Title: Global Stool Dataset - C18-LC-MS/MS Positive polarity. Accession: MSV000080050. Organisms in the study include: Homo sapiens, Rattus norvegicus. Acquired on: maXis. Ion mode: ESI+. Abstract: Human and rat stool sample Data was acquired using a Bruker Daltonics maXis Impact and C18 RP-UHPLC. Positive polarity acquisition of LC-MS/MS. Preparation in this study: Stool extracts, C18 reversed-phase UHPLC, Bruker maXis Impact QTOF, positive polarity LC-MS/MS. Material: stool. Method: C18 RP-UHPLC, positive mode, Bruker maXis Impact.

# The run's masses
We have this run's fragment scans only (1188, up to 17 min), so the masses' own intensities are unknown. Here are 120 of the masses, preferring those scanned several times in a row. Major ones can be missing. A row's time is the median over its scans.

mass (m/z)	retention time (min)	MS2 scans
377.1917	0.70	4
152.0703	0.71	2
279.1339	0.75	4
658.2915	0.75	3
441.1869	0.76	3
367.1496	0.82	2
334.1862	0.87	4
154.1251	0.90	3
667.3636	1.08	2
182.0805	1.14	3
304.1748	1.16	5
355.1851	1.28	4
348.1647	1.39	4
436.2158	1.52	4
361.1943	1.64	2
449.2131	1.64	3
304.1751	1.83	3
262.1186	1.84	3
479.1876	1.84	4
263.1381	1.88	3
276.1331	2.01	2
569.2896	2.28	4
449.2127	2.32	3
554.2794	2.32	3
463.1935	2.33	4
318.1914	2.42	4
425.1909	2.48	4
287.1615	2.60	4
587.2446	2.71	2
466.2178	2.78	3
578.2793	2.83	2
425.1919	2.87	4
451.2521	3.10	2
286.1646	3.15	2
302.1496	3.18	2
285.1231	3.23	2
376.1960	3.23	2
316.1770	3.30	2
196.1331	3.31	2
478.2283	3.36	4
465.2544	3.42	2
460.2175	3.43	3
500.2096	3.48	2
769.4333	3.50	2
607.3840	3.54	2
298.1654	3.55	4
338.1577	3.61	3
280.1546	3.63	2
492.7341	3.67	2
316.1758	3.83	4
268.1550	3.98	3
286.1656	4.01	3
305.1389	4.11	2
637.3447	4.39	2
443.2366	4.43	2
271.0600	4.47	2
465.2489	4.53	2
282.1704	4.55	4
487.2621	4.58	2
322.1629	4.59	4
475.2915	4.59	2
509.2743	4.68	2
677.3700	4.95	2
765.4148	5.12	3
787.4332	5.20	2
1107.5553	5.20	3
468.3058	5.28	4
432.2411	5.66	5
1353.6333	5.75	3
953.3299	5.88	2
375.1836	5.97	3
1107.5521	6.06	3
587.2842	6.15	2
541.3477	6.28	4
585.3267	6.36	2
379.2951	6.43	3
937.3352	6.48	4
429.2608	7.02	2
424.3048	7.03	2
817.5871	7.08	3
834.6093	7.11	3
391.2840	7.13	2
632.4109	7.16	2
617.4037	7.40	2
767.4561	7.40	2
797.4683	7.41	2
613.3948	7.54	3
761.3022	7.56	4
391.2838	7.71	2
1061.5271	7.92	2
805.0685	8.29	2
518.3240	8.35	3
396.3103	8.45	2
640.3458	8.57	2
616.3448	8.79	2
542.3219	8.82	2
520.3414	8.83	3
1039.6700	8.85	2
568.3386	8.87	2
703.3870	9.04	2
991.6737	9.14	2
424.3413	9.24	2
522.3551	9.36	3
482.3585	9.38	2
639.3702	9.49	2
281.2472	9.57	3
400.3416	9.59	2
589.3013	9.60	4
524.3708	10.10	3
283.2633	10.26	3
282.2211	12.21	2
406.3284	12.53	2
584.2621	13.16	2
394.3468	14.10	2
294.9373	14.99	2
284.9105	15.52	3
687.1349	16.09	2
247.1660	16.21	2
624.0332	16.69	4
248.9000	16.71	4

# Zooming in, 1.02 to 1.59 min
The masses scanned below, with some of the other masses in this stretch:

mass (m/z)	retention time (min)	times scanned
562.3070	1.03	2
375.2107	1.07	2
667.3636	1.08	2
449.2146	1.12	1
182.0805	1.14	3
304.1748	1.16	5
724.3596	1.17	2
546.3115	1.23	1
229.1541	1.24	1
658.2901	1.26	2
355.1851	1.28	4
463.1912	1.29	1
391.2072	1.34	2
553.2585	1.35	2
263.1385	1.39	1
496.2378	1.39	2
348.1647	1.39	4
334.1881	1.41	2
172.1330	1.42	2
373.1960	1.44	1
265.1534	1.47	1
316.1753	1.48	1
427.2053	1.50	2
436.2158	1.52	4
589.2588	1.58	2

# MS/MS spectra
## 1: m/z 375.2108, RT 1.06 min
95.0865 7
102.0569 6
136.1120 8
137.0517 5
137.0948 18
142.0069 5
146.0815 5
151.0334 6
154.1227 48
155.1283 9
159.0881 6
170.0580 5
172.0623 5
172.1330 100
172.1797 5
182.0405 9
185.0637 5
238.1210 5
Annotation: Low-mass fragments fit 172.1797 C9H22N3+, 172.1330 C9H18NO2+, 154.1227 C9H16NO+, 136.1120 C9H14N+.

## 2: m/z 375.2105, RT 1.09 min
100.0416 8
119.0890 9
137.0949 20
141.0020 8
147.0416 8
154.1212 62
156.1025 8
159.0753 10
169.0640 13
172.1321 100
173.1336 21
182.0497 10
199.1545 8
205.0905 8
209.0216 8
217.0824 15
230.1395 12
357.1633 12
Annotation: Neutral losses: C8H13NO5 to 172.1321. Low-mass fragments fit 159.0753 C6H11N2O3+.

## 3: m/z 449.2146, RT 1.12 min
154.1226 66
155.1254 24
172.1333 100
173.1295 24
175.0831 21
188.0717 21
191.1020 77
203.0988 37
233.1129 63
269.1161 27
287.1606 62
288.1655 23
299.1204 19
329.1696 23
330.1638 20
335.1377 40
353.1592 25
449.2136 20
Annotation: Neutral losses: C6H10O5 to 287.1606. Low-mass fragments fit 172.1333 C9H18NO2+, 154.1226 C9H16NO+.

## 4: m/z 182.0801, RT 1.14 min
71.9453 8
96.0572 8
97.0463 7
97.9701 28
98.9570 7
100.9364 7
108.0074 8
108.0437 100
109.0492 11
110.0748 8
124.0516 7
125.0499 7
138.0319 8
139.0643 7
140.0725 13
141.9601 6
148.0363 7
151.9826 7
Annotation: C9H12NO3+; most likely C9H11NO3 as [M+H]+. No structure assigned. This scan alone may not settle the call. (p = 0.87)

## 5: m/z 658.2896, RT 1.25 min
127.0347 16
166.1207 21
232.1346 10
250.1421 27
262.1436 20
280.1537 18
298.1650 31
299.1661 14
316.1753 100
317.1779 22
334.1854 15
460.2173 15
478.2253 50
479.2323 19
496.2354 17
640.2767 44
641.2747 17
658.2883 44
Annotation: Neutral losses: H2O to 640.2767, C6H10O5 to 496.2354, C6H12O6 to 478.2253, C12H20O10 to 334.1854. C27H48NO17+; most likely C27H47NO17 as [M+H]+. No structure assigned. (p = 0.88)

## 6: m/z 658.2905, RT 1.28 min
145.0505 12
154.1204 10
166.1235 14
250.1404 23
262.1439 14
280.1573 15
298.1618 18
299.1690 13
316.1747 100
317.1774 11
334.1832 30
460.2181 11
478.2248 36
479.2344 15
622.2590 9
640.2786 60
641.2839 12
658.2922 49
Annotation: Neutral losses: H2O to 640.2786, C6H12O6 to 478.2248, C12H20O10 to 334.1832. C27H48NO17+; most likely C27H47NO17 as [M+H]+. No structure assigned. (p = 0.88)

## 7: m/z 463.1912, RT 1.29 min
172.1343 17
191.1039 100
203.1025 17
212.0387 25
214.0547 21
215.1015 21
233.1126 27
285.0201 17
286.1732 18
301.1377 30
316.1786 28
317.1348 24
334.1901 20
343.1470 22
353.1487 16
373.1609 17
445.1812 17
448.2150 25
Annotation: Neutral losses: H2O to 445.1812, C6H10O4 to 317.1348, C6H10O5 to 301.1377.

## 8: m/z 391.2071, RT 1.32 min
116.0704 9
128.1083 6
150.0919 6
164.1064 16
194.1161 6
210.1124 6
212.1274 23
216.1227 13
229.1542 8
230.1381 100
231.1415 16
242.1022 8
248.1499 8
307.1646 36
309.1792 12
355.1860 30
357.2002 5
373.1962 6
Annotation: C17H31N2O8+; most likely C17H30N2O8 as [M+H]+. No structure assigned. (p = 0.93).
Ranked candidates for C17H30N2O8 [M+H]+:
CC(C)CC(NCC(=O)C(O)C(O)C(O)CO)C(=O)N1CCCC1C(=O)O (in silico) (0.17)
CCC(C)C(NCC(=O)C(O)C(O)C(O)CO)C(=O)N1CCCC1C(=O)O (in silico) (0.03)
something else (0.80)

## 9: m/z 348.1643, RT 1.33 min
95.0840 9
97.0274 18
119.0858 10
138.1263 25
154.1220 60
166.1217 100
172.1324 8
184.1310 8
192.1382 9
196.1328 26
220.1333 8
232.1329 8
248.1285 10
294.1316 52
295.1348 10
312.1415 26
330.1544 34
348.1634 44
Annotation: Ion formula C15H26NO8+; adduct and structure open. (p = 0.98)

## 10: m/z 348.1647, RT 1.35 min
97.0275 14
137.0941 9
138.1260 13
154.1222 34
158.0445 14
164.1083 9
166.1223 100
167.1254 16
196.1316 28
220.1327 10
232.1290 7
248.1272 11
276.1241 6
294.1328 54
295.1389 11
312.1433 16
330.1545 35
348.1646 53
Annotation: Ion formula C15H26NO8+; adduct and structure open. (p = 0.98)

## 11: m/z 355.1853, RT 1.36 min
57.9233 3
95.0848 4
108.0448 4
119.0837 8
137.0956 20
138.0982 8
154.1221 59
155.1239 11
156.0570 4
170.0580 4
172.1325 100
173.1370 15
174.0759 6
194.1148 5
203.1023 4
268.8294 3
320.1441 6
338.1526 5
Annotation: Candidate ion formulas, none certain: C17H27N2O6+, score 0.17.

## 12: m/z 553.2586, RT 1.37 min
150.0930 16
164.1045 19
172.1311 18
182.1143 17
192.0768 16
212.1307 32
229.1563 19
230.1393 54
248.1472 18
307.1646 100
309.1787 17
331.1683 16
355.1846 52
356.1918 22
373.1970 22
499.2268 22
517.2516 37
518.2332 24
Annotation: Neutral losses: 3 H2O to 499.2268, C6H12O6 to 373.1970.

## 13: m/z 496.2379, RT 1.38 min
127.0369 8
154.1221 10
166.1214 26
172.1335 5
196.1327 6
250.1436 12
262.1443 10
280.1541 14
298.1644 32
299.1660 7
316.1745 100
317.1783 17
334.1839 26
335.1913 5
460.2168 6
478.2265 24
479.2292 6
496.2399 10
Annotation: C21H38NO12+; most likely C21H37NO12 as [M+H]+. No structure assigned. (p = 0.97) Class: Organooxygen compounds.

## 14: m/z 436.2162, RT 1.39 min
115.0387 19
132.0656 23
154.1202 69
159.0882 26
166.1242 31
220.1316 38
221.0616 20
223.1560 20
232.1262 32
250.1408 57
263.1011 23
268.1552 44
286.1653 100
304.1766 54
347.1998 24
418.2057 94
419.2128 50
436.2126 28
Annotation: Neutral losses: H2O to 418.2057. Low-mass fragments fit 132.0656 C5H10NO3+, 115.0387 C5H7O3+.

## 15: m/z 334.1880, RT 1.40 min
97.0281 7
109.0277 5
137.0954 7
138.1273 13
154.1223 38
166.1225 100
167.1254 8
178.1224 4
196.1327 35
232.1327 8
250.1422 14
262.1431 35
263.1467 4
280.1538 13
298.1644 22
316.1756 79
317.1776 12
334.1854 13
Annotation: C15H28NO7+; most likely C15H27NO7 as [M+H]+. No structure assigned. (p = 0.91)

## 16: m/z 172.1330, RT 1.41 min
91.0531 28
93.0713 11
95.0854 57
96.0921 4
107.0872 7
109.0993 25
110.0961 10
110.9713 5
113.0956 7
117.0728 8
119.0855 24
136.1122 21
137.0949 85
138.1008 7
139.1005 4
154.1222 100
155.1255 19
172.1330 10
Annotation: Ion formula C9H18NO2+; adduct and structure open. (p = 1.00)

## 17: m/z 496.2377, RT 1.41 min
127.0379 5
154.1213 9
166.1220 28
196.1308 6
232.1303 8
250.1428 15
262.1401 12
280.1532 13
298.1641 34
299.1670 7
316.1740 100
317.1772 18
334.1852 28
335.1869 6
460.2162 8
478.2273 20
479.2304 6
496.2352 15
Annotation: C21H38NO12+; most likely C21H37NO12 as [M+H]+. No structure assigned. (p = 0.97)

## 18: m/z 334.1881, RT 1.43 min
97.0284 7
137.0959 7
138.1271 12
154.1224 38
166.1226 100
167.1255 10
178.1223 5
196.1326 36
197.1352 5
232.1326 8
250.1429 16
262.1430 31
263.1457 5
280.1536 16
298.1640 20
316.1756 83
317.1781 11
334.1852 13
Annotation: C15H28NO7+; most likely C15H27NO7 as [M+H]+. No structure assigned. (p = 0.91)

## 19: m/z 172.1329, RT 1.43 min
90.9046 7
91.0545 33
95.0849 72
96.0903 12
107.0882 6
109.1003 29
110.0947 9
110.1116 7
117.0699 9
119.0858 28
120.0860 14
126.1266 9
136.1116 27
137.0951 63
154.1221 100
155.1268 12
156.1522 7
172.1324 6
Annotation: Tentative: gabapentin (C9H17NO2, [M+H]+), C(=O)(O)CC1(CN)CCCCC1, or a close isomer.

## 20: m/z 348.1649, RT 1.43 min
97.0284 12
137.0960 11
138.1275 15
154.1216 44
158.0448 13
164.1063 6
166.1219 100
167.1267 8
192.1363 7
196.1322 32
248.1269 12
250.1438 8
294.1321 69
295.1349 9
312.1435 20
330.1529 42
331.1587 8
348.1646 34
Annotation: Ion formula C15H26NO8+; adduct and structure open. (p = 0.98)

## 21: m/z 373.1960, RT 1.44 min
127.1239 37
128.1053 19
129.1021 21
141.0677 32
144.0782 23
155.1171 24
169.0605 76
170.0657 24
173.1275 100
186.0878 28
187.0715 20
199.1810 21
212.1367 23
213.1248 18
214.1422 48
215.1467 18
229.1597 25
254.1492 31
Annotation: Low-mass fragments fit 169.0605 C7H9N2O3+, 129.1021 C6H13N2O+.

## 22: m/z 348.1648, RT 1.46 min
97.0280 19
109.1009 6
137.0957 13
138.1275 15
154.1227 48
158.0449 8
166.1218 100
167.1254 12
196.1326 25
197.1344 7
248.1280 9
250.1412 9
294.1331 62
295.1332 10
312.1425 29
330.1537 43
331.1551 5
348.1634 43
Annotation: C15H26NO8+; most likely C15H25NO8 as [M+H]+. No structure assigned. (p = 0.95).
Ranked candidates for C15H25NO8 [M+H]+:
O=C(O)CC1(CNC(=O)C2OC(O)C(O)C(O)C2O)CCCCC1 (in silico) (0.14)
O=C(O)CC1(CNC2OC(C(=O)O)C(O)C(O)C2O)CCCCC1 (in silico) (0.03)
something else (0.83)

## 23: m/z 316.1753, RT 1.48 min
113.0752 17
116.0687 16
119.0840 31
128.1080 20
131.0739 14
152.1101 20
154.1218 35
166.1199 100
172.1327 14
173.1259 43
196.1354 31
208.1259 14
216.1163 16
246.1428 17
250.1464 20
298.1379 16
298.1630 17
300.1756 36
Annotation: Neutral losses: C6H10O5 to 154.1218. Best ion formula, uncertain: C15H26NO6+. This ion alone may not settle the call. Some main peaks are unassigned, so the spectrum may be mixed.

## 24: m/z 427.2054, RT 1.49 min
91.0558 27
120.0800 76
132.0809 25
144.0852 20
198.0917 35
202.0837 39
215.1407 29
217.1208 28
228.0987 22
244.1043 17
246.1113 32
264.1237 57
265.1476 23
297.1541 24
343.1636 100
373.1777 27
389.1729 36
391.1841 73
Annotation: Neutral losses: 2 H2O to 391.1841. Best ion formula, uncertain: C20H31N2O8+. (p = 0.52)

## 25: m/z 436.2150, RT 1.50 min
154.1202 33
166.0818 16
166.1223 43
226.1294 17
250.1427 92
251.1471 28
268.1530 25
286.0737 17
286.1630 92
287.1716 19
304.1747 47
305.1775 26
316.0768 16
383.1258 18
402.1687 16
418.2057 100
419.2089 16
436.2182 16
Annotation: No confident match or formula.

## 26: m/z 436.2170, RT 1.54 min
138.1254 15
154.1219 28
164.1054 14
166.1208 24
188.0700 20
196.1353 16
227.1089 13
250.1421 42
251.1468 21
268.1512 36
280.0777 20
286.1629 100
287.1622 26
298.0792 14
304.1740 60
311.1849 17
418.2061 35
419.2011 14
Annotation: Neutral losses: H2O to 418.2061, C5H8O4 to 304.1740.

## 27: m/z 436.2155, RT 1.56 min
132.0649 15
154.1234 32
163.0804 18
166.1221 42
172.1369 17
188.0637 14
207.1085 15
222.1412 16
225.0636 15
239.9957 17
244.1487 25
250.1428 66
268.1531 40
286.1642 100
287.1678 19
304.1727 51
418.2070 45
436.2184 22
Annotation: Neutral losses: C5H8O4 to 304.1727. Low-mass fragments fit 132.0649 C5H10NO3+.

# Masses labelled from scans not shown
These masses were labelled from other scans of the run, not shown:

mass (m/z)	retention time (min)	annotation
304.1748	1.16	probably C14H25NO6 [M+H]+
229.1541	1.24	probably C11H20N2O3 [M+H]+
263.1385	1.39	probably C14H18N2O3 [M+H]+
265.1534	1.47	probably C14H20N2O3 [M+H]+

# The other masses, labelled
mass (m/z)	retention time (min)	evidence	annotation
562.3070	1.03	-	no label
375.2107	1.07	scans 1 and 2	no label
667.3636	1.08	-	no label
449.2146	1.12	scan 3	no label
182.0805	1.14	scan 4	probably C9H11NO3 [M+H]+
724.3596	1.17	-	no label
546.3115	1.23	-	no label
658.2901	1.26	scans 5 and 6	probably C27H47NO17 [M+H]+
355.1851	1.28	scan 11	no label
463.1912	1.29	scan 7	no label
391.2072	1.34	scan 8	probably C17H30N2O8 [M+H]+
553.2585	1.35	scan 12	no label
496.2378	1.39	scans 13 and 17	probably C21H37NO12 [M+H]+
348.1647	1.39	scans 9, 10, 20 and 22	probably C15H25NO8 [M+H]+
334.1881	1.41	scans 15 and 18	probably C15H27NO7 [M+H]+
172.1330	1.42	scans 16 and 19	tentatively gabapentin or an isomer, C9H17NO2 [M+H]+
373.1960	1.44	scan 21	no label
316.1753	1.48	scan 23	tentatively C15H26NO6+ (the spectrum may be mixed)
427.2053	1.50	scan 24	tentatively C20H31N2O8+
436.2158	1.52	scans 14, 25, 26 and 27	no label
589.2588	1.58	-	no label